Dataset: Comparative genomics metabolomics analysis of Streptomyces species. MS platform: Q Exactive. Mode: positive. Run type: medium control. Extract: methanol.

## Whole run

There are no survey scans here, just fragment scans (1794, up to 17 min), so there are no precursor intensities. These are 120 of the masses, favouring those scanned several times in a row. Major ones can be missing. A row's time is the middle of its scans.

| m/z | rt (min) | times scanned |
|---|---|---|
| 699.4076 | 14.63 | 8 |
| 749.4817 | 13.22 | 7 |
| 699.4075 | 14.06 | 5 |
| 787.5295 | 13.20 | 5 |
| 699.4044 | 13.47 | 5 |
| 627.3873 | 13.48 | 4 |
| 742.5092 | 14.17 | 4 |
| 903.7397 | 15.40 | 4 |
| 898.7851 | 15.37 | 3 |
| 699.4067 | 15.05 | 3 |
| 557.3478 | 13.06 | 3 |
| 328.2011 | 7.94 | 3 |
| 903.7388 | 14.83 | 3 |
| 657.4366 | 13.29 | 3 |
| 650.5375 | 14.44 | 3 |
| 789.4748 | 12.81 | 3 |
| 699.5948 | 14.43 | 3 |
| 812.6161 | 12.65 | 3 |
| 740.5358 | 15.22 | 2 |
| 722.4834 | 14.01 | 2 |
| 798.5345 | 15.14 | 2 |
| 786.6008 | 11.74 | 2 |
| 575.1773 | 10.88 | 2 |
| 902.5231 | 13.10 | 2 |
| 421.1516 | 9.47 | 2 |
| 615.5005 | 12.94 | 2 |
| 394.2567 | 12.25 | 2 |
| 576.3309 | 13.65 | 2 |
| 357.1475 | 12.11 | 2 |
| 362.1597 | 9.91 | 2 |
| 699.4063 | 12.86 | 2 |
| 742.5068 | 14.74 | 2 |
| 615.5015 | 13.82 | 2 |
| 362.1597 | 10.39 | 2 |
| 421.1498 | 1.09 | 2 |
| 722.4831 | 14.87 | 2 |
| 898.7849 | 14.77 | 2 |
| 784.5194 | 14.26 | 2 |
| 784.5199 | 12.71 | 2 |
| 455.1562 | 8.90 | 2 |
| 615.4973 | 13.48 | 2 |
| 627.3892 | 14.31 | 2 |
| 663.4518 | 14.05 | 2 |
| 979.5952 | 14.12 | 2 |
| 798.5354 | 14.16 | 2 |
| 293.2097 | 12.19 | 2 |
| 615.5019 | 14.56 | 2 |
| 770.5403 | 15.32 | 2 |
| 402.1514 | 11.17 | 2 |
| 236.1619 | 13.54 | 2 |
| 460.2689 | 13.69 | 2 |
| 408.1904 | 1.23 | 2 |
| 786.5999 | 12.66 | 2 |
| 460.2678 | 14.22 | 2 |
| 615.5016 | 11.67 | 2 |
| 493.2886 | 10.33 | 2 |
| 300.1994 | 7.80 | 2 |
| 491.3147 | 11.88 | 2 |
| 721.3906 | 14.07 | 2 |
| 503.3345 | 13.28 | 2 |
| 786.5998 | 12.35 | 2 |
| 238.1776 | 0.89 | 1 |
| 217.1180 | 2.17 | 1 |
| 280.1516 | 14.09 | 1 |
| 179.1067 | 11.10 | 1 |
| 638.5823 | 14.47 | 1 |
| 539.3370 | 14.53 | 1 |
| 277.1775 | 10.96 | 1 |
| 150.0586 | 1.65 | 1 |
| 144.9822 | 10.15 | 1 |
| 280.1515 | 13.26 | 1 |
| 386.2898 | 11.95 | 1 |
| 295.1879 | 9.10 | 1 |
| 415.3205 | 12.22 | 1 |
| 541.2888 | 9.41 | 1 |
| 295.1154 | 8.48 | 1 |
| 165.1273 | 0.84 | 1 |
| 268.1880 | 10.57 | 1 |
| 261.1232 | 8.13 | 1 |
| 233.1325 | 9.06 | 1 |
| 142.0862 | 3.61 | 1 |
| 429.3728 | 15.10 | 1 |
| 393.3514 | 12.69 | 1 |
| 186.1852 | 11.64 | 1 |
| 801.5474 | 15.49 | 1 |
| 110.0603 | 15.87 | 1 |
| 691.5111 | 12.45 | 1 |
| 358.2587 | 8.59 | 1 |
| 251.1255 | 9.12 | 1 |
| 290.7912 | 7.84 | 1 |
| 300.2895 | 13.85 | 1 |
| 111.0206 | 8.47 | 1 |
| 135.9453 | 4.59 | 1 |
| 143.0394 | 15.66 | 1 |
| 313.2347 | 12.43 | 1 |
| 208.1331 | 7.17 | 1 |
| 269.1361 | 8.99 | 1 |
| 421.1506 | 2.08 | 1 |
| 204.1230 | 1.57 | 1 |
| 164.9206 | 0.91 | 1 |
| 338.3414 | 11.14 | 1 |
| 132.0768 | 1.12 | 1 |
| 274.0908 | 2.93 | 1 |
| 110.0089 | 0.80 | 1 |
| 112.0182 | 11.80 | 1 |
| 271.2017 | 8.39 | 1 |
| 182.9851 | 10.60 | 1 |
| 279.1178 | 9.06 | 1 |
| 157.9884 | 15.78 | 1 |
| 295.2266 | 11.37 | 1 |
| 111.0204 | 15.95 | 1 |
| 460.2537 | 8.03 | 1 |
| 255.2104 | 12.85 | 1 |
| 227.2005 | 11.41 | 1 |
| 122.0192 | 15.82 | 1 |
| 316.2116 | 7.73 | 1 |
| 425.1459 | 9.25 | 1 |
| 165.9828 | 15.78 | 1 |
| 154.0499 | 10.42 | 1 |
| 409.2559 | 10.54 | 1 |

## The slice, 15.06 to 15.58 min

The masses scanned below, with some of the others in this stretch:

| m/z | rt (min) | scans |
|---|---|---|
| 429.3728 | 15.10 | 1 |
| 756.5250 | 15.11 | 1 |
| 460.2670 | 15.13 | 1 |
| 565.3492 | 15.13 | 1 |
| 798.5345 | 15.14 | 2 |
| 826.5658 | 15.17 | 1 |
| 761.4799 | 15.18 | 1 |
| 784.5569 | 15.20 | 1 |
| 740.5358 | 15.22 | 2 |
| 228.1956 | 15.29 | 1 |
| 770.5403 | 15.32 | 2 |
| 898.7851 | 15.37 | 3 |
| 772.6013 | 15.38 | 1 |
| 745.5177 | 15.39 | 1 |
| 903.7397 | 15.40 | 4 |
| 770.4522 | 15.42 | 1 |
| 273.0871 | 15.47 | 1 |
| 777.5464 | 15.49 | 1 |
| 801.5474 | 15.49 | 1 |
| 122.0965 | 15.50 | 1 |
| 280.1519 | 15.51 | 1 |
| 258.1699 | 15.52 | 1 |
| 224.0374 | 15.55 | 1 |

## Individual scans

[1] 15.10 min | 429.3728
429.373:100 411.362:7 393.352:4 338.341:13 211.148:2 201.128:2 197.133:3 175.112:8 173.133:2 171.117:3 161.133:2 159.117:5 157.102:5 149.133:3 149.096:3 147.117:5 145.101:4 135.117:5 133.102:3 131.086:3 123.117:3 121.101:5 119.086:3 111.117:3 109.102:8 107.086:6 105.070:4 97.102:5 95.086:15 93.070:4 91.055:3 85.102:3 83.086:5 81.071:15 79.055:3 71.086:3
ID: Ion C29H49O2+, likely [M+H]+ of C29H48O2; structure open. (p = 0.84). Class: Steroids and steroid derivatives.
Structure candidates for C29H48O2 [M+H]+, most likely first:
- CCC(CCC(C)C1CCC2C3C(=O)C=C4CC(O)CCC4(C)C3CCC12C)C(C)C, p=0.23
- 6alpha-hydroxystigmast-4-en-3-one, CCC(CCC(C)C1CCC2C3CC(O)C4=CC(=O)CCC4(C)C3CCC12C)C(C)C, p=0.10
- CCC(CCC(C)C1CCC2C3C(C=O)=C4CC(O)CCC4(C)C3CCC12C)C(C)C, p=0.05
- not listed, p=0.62
Peak formulas, by exact mass:
- m/z 71.086 C5H11+
- m/z 79.055 C6H7+
- m/z 81.071 C6H9+
- m/z 83.086 C6H11+
- m/z 85.102 C6H13+
- m/z 91.055 C7H7+
- m/z 93.070 C7H9+
- m/z 95.086 C7H11+
- m/z 97.102 C7H13+
- m/z 105.070 C8H9+
- m/z 107.086 C8H11+
- m/z 109.102 C8H13+
- m/z 111.117 C8H15+
- m/z 119.086 C9H11+
- m/z 121.101 C9H13+
- m/z 123.117 C9H15+
- m/z 131.086 C10H11+
- m/z 133.102 C10H13+
- m/z 135.117 C10H15+
- m/z 145.101 C11H13+
- m/z 147.117 C11H15+
- m/z 149.096 C10H13O+
- m/z 149.133 C11H17+
- m/z 157.102 C12H13+
- m/z 159.117 C12H15+
- m/z 161.133 C12H17+
- m/z 171.117 C13H15+
- m/z 173.133 C13H17+
- m/z 175.112 C12H15O+
- m/z 197.133 C15H17+
- m/z 201.128 C14H17O+
- m/z 211.148 C16H19+
- m/z 393.352 C29H45+ (2 H2O lost)
- m/z 411.362 C29H47O+ (H2O lost)
- m/z 429.373 precursor

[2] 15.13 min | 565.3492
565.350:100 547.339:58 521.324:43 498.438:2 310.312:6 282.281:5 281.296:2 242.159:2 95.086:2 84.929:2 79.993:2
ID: Mass differences fit H2O to 547.339. Tentative formulas, best first: C30H49N2O8+, score 0.38. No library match.

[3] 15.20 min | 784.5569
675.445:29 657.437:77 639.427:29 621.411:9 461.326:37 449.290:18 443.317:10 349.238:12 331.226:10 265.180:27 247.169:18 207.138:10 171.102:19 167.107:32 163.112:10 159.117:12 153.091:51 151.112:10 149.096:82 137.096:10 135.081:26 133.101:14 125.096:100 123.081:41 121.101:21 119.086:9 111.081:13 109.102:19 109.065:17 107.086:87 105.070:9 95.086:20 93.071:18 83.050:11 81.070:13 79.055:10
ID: Ion C43H78NO11+, likely [M+NH4]+ of C43H74O11; structure open. (p = 0.91).
Peak formulas, by exact mass:
- m/z 79.055 C6H7+
- m/z 81.070 C6H9+
- m/z 83.050 C5H7O+
- m/z 93.071 C7H9+
- m/z 95.086 C7H11+
- m/z 105.070 C8H9+
- m/z 107.086 C8H11+
- m/z 109.065 C7H9O+
- m/z 109.102 C8H13+
- m/z 111.081 C7H11O+
- m/z 119.086 C9H11+
- m/z 121.101 C9H13+
- m/z 123.081 C8H11O+
- m/z 125.096 C8H13O+
- m/z 133.101 C10H13+
- m/z 135.081 C9H11O+
- m/z 137.096 C9H13O+
- m/z 149.096 C10H13O+
- m/z 151.112 C10H15O+
- m/z 153.091 C9H13O2+
- m/z 159.117 C12H15+
- m/z 163.112 C11H15O+
- m/z 167.107 C10H15O2+
- m/z 171.102 C9H15O3+
- m/z 207.138 C13H19O2+
- m/z 247.169 C16H23O2+
- m/z 265.180 C16H25O3+
- m/z 349.238 C21H33O4+
- m/z 449.290 C26H41O6+
- m/z 461.326 C28H45O5+

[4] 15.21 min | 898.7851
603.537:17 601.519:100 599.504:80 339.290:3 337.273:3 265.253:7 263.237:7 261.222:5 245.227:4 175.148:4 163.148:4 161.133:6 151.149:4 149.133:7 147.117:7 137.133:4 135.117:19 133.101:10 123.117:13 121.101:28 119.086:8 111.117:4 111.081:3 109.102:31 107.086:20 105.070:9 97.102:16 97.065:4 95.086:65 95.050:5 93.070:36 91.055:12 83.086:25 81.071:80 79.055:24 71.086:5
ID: triacylglycerol; TG 54:5; C57H100O6; [M+NH4]+.
Peak formulas, by exact mass:
- m/z 71.086 C5H11+
- m/z 79.055 C6H7+
- m/z 81.071 C6H9+
- m/z 83.086 C6H11+
- m/z 91.055 C7H7+
- m/z 93.070 C7H9+
- m/z 95.050 C6H7O+
- m/z 95.086 C7H11+
- m/z 97.102 C7H13+
- m/z 105.070 C8H9+
- m/z 107.086 C8H11+
- m/z 109.102 C8H13+
- m/z 111.117 C8H15+
- m/z 119.086 C9H11+
- m/z 121.101 C9H13+
- m/z 123.117 C9H15+
- m/z 133.101 C10H13+
- m/z 135.117 C10H15+
- m/z 137.133 C10H17+
- m/z 147.117 C11H15+
- m/z 149.133 C11H17+
- m/z 151.149 C11H19+
- m/z 161.133 C12H17+
- m/z 163.148 C12H19+
- m/z 175.148 C13H19+
- m/z 245.227 C18H29+
- m/z 261.222 C18H29O+
- m/z 263.237 C18H31O+
- m/z 265.253 C18H33O+
- m/z 599.504 C39H67O4+
- m/z 601.519 C39H69O4+
- m/z 603.537 C39H71O4+

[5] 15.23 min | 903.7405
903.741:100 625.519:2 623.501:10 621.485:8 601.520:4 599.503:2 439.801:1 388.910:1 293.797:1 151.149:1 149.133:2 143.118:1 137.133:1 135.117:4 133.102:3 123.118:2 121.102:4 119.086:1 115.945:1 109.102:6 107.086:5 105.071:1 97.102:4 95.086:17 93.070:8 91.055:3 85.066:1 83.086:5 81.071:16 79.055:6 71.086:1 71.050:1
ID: Comes out with scan 4, and together they fit one molecule, C57H100O6, as [M+NH4]+ there and [M+Na]+ here. The ion is then C57H100NaO6+.
Peak formulas, by exact mass:
- m/z 71.050 C4H7O+
- m/z 71.086 C5H11+
- m/z 79.055 C6H7+
- m/z 81.071 C6H9+
- m/z 83.086 C6H11+
- m/z 85.066 C5H9O+
- m/z 91.055 C7H7+
- m/z 93.070 C7H9+
- m/z 95.086 C7H11+
- m/z 97.102 C7H13+
- m/z 105.071 C8H9+
- m/z 107.086 C8H11+
- m/z 109.102 C8H13+
- m/z 119.086 C9H11+
- m/z 121.102 C9H13+
- m/z 123.118 C9H15+
- m/z 133.102 C10H13+
- m/z 135.117 C10H15+
- m/z 137.133 C10H17+
- m/z 149.133 C11H17+
- m/z 151.149 C11H19+
- m/z 601.520 C39H69O4+
- m/z 623.501 C39H68NaO4+
- m/z 903.741 precursor

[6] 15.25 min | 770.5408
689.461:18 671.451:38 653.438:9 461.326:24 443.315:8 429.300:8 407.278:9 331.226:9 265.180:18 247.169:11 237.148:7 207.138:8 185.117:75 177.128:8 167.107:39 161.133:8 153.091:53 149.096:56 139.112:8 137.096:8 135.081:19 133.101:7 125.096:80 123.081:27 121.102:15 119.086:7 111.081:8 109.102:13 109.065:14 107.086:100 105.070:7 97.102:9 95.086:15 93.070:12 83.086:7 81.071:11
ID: Ion C42H76NO11+, likely [M+NH4]+ of C42H72O11; structure open. (p = 0.98).
Peak formulas, by exact mass:
- m/z 81.071 C6H9+
- m/z 83.086 C6H11+
- m/z 93.070 C7H9+
- m/z 95.086 C7H11+
- m/z 97.102 C7H13+
- m/z 105.070 C8H9+
- m/z 107.086 C8H11+
- m/z 109.065 C7H9O+
- m/z 109.102 C8H13+
- m/z 111.081 C7H11O+
- m/z 119.086 C9H11+
- m/z 121.102 C9H13+
- m/z 123.081 C8H11O+
- m/z 125.096 C8H13O+
- m/z 133.101 C10H13+
- m/z 135.081 C9H11O+
- m/z 137.096 C9H13O+
- m/z 139.112 C9H15O+
- m/z 149.096 C10H13O+
- m/z 153.091 C9H13O2+
- m/z 161.133 C12H17+
- m/z 167.107 C10H15O2+
- m/z 177.128 C12H17O+
- m/z 185.117 C10H17O3+
- m/z 207.138 C13H19O2+
- m/z 237.148 C14H21O3+
- m/z 247.169 C16H23O2+
- m/z 265.180 C16H25O3+
- m/z 461.326 C28H45O5+
- m/z 671.451 C40H63O8+

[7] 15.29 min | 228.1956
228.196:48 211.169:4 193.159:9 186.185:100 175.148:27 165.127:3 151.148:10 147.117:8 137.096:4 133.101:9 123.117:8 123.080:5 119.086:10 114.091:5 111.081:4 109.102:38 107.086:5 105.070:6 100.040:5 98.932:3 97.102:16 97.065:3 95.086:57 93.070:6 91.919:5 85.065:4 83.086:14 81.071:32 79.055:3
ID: Ion C13H26NO2+, likely [M+H]+ of C13H25NO2; structure open. (p = 0.90).
Structure candidates for C13H25NO2 [M+H]+, most likely first:
- N-(9-methyl-8-oxodecyl)acetamide, CC(=O)NCCCCCCCC(=O)C(C)C, p=0.14
- N-(10-oxoundecyl)acetamide, CC(=O)CCCCCCCCCNC(C)=O, p=0.13
- CCCC(O)CC1CCCC(CC(C)=O)N1, p=0.12
- N-(8-oxoundecyl)acetamide, CCCC(=O)CCCCCCCNC(C)=O, p=0.04
- not listed, p=0.57
Peak formulas, by exact mass:
- m/z 81.071 C6H9+
- m/z 83.086 C6H11+
- m/z 93.070 C7H9+
- m/z 95.086 C7H11+
- m/z 97.102 C7H13+
- m/z 100.040 C4H6NO2+
- m/z 105.070 C8H9+
- m/z 107.086 C8H11+
- m/z 109.102 C8H13+
- m/z 114.091 C6H12NO+
- m/z 119.086 C9H11+
- m/z 123.080 C8H11O+
- m/z 123.117 C9H15+
- m/z 133.101 C10H13+
- m/z 147.117 C11H15+
- m/z 151.148 C11H19+ (C2H7NO2 lost)
- m/z 175.148 C13H19+ (2 H2O + NH3 lost)
- m/z 186.185 C11H24NO+ (C2H2O lost)
- m/z 193.159 C13H21O+ (H2O + NH3 lost)
- m/z 228.196 precursor

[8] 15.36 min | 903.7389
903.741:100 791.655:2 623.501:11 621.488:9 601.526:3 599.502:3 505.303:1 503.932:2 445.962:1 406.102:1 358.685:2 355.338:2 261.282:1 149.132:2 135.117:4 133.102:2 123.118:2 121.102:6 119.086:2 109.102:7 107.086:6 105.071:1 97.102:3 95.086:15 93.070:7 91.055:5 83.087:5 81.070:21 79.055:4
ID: Elutes with scan 4, and together they fit one molecule, C57H100O6, as [M+NH4]+ there and [M+Na]+ here. The ion is then C57H100NaO6+.
Peak formulas, by exact mass:
- m/z 79.055 C6H7+
- m/z 81.070 C6H9+
- m/z 83.087 C6H11+
- m/z 91.055 C7H7+
- m/z 93.070 C7H9+
- m/z 95.086 C7H11+
- m/z 97.102 C7H13+
- m/z 105.071 C8H9+
- m/z 107.086 C8H11+
- m/z 109.102 C8H13+
- m/z 119.086 C9H11+
- m/z 121.102 C9H13+
- m/z 123.118 C9H15+
- m/z 133.102 C10H13+
- m/z 135.117 C10H15+
- m/z 149.132 C11H17+
- m/z 599.502 C37H68NaO4+
- m/z 623.501 C39H68NaO4+
- m/z 903.741 precursor

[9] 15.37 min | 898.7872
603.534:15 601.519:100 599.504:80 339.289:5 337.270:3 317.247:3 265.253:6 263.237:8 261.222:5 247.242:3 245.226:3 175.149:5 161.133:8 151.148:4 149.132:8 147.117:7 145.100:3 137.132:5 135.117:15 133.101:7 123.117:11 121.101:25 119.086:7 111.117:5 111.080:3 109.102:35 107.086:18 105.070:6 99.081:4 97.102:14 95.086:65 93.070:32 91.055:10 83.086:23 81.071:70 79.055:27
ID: Level 3: TG 54:5 | C57H100O6 | [M+NH4]+. Only the total of carbons and double bonds is known.
Peak formulas, by exact mass:
- m/z 79.055 C6H7+
- m/z 81.071 C6H9+
- m/z 83.086 C6H11+
- m/z 91.055 C7H7+
- m/z 93.070 C7H9+
- m/z 95.086 C7H11+
- m/z 97.102 C7H13+
- m/z 105.070 C8H9+
- m/z 107.086 C8H11+
- m/z 109.102 C8H13+
- m/z 111.117 C8H15+
- m/z 119.086 C9H11+
- m/z 121.101 C9H13+
- m/z 123.117 C9H15+
- m/z 133.101 C10H13+
- m/z 135.117 C10H15+
- m/z 137.132 C10H17+
- m/z 147.117 C11H15+
- m/z 149.132 C11H17+
- m/z 161.133 C12H17+
- m/z 175.149 C13H19+
- m/z 261.222 C18H29O+
- m/z 263.237 C18H31O+
- m/z 265.253 C18H33O+
- m/z 339.289 C21H39O3+
- m/z 599.504 C39H67O4+
- m/z 601.519 C39H69O4+

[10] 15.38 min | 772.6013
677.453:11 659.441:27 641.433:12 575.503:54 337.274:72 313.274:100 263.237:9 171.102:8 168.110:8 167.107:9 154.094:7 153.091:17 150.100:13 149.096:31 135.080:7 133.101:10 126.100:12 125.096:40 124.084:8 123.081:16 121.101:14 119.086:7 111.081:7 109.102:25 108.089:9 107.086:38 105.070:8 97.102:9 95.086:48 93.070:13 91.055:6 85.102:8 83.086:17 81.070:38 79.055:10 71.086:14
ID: By mass alone: 171.102 C9H15O3+, 149.096 C10H13O+, 135.080 C9H11O+, 133.101 C10H13+, 125.096 C8H13O+, 123.081 C8H11O+, 121.101 C9H13+, 119.086 C9H11+, 111.081 C7H11O+, 109.102 C8H13+, 107.086 C8H11+, 105.070 C8H9+, 97.102 C7H13+, 95.086 C7H11+, 93.070 C7H9+, 91.055 C7H7+, 85.102 C6H13+, 83.086 C6H11+, 81.070 C6H9+, 79.055 C6H7+. No formula scored well. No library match.

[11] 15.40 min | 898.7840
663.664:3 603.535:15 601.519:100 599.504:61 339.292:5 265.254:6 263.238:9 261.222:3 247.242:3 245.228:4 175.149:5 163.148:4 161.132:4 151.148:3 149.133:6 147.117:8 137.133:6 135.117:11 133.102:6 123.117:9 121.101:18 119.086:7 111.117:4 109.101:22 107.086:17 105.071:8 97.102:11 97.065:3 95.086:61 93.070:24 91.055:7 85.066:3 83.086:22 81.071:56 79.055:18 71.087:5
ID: [M+NH4]+ of TG 54:5, C57H100O6 (rule-based lipid annotation).
Peak formulas, by exact mass:
- m/z 71.087 C5H11+
- m/z 79.055 C6H7+
- m/z 81.071 C6H9+
- m/z 83.086 C6H11+
- m/z 91.055 C7H7+
- m/z 93.070 C7H9+
- m/z 95.086 C7H11+
- m/z 97.102 C7H13+
- m/z 105.071 C8H9+
- m/z 107.086 C8H11+
- m/z 109.101 C8H13+
- m/z 119.086 C9H11+
- m/z 121.101 C9H13+
- m/z 123.117 C9H15+
- m/z 133.102 C10H13+
- m/z 135.117 C10H15+
- m/z 137.133 C10H17+
- m/z 147.117 C11H15+
- m/z 149.133 C11H17+
- m/z 175.149 C13H19+
- m/z 263.238 C18H31O+
- m/z 265.254 C18H33O+
- m/z 599.504 C39H67O4+
- m/z 601.519 C39H69O4+
- m/z 603.535 C39H71O4+

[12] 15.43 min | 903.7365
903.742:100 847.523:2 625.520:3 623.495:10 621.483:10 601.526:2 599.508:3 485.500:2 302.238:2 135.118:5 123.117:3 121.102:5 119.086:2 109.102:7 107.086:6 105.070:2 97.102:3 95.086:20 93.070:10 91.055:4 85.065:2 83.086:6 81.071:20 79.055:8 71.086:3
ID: This mass peaks at the same time as that of scan 4, and together they fit one molecule, C57H100O6, as [M+NH4]+ there and [M+Na]+ here. That would make the ion C57H100NaO6+.
Peak formulas, by exact mass:
- m/z 71.086 C5H11+
- m/z 79.055 C6H7+
- m/z 81.071 C6H9+
- m/z 83.086 C6H11+
- m/z 85.065 C5H9O+
- m/z 91.055 C7H7+
- m/z 93.070 C7H9+
- m/z 95.086 C7H11+
- m/z 97.102 C7H13+
- m/z 105.070 C8H9+
- m/z 107.086 C8H11+
- m/z 109.102 C8H13+
- m/z 119.086 C9H11+
- m/z 121.102 C9H13+
- m/z 123.117 C9H15+
- m/z 135.118 C10H15+
- m/z 625.520 C41H69O4+
- m/z 903.742 precursor

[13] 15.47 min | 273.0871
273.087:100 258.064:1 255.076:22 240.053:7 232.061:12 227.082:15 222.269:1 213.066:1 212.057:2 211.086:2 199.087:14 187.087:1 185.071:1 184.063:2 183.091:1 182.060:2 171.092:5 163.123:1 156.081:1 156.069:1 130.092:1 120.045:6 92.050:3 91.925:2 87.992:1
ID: The ion is C14H13N2O4+. (p = 1.00).
Peak formulas, by exact mass:
- m/z 92.050 C6H6N+
- m/z 120.045 C7H6NO+
- m/z 156.081 C11H10N+
- m/z 171.092 C11H11N2+
- m/z 182.060 C12H8NO+ (C2H5NO3 lost)
- m/z 183.091 C12H11N2+ (C2H2O4 lost)
- m/z 185.071 C11H9N2O+ (C3H4O3 lost)
- m/z 187.087 C11H11N2O+ (C3H2O3 lost)
- m/z 199.087 C12H11N2O+ (C2H2O3 lost)
- m/z 211.086 C13H11N2O+ (CH2O3 lost)
- m/z 213.066 C12H9N2O2+ (C2H4O2 lost)
- m/z 227.082 C13H11N2O2+ (CH2O2 lost)
- m/z 232.061 C12H10NO4+ (C2H3N lost)
- m/z 240.053 C13H8N2O3+•
- m/z 255.076 C14H11N2O3+ (H2O lost)
- m/z 273.087 precursor

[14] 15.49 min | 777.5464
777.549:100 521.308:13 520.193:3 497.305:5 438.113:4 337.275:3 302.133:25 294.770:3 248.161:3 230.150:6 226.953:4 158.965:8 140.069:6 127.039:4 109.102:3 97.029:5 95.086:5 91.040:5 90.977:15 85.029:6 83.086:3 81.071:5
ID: By mass alone: 127.039 C6H7O3+, 97.029 C5H5O2+, 95.086 C7H11+, 83.086 C6H11+, 81.071 C6H9+. No formula scored well. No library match.

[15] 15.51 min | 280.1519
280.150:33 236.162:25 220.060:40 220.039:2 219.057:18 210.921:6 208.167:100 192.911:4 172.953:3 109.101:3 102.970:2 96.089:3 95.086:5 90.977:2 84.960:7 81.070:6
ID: Ion C13H23NNaO4+, likely [M+Na]+ of C13H23NO4; structure open. (p = 0.83). Class: Carboxylic acids and derivatives. Another ion of the same compound would help confirm this.
Peak formulas, by exact mass:
- m/z 81.070 C6H9+
- m/z 95.086 C7H11+
- m/z 208.167 C11H23NNaO+ (C2O3 lost)
- m/z 236.162 C12H23NNaO2+ (CO2 lost)
- m/z 280.150 precursor

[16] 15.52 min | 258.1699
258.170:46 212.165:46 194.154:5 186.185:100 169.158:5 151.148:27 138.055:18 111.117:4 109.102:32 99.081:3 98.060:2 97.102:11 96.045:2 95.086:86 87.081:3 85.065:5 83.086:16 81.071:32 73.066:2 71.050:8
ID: Ion C13H24NO4+, likely [M+H]+ of C13H23NO4; structure open. (p = 0.89). Class: Carboxylic acids and derivatives.
Peak formulas, by exact mass:
- m/z 71.050 C4H7O+
- m/z 81.071 C6H9+
- m/z 83.086 C6H11+
- m/z 85.065 C5H9O+
- m/z 95.086 C7H11+
- m/z 97.102 C7H13+
- m/z 109.102 C8H13+
- m/z 138.055 C7H8NO2+
- m/z 151.148 C11H19+
- m/z 169.158 C11H21O+ (C2H3NO3 lost)
- m/z 186.185 C11H24NO+ (C2O3 lost)
- m/z 194.154 C12H20NO+ (CH2O2 + H2O lost)
- m/z 212.165 C12H22NO2+ (CH2O2 lost)
- m/z 258.170 precursor

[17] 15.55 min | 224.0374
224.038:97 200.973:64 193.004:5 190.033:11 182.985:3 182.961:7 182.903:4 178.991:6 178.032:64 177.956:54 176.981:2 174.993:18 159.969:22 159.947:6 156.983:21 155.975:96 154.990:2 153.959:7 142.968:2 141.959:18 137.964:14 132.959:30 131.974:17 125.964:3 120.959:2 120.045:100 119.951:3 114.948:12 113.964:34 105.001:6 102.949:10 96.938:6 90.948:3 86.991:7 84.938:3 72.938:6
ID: Likely Dihydroaeruginoic acid, O=C(O)C1CSC(c2ccccc2O)=N1 or a close isomer (C10H9NO3S, [M+H]+). (p = 0.86). Class: Carboxylic acids and derivatives.
Structure candidates for C10H9NO3S [M+H]+, most likely first:
- Dihydroaeruginoic acid, O=C(O)C1CSC(c2ccccc2O)=N1, p=0.33
- O=C(O)C1CN=C(c2ccc(O)cc2)S1, p=0.04
- O=C(O)C1CN=C(c2ccccc2O)S1, p=0.03
- not listed, p=0.60
Peak formulas, by exact mass:
- m/z 86.991 C3H3OS+
- m/z 105.001 C3H5O2S+
- m/z 113.964 C3NO2S+
- m/z 120.045 C7H6NO+
- m/z 131.974 C3H2NO3S+ (C7H8 lost)
- m/z 141.959 C4NO3S+ (C6H10 lost)
- m/z 156.983 C5H3NO3S+•
- m/z 178.032 C9H8NOS+ (CH2O2 lost)
- m/z 224.038 precursor

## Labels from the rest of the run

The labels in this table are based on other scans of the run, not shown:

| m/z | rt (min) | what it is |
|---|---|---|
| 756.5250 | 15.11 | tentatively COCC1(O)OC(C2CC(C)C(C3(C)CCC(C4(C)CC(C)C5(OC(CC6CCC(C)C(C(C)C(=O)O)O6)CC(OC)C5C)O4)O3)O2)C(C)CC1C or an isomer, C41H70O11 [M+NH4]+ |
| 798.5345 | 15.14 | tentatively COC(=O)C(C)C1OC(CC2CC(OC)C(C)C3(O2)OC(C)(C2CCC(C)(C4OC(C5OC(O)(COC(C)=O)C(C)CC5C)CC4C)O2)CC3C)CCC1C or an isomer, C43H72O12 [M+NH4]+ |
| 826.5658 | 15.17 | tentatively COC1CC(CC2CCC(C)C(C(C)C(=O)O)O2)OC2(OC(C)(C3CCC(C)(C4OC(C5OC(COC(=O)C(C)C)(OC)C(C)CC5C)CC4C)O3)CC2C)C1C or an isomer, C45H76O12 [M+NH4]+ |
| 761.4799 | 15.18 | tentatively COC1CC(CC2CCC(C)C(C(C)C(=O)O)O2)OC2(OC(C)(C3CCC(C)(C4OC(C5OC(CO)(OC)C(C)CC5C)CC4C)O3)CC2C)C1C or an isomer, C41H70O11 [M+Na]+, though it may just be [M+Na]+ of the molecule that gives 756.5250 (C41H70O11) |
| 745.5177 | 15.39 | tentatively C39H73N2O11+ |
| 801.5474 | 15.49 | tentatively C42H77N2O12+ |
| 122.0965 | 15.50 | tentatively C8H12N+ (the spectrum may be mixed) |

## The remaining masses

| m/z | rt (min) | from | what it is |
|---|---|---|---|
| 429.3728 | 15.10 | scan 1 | probably C29H48O2 [M+H]+ |
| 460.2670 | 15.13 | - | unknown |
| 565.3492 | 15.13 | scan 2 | unknown |
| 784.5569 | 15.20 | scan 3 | probably C43H74O11 [M+NH4]+ |
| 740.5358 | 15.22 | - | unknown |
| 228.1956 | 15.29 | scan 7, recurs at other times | probably C13H25NO2 [M+H]+ (perhaps background, or a peak's tail) |
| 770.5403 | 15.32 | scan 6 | probably C42H72O11 [M+NH4]+ |
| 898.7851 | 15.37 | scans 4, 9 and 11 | TG 54:5, C57H100O6 [M+NH4]+ |
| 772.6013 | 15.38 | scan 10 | unknown |
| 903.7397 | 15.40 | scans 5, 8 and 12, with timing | probably [M+Na]+ of the molecule that gives 898.7851 (TG 54:5) |
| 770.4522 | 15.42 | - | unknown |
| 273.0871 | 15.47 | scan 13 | C14H13N2O4+ |
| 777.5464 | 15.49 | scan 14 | unknown |
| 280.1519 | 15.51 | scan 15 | probably C13H23NO4 [M+Na]+ |
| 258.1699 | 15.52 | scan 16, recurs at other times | probably C13H23NO4 [M+H]+ (perhaps background, or a peak's tail) |
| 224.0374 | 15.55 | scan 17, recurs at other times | likely Dihydroaeruginoic acid or an isomer, C10H9NO3S [M+H]+ (perhaps background, or a peak's tail) |

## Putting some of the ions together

- At 15.37 min, 2 masses probably come from one molecule, TG 54:5 (C57H100O6): 898.7851 [M+NH4]+ and 903.7397 [M+Na]+.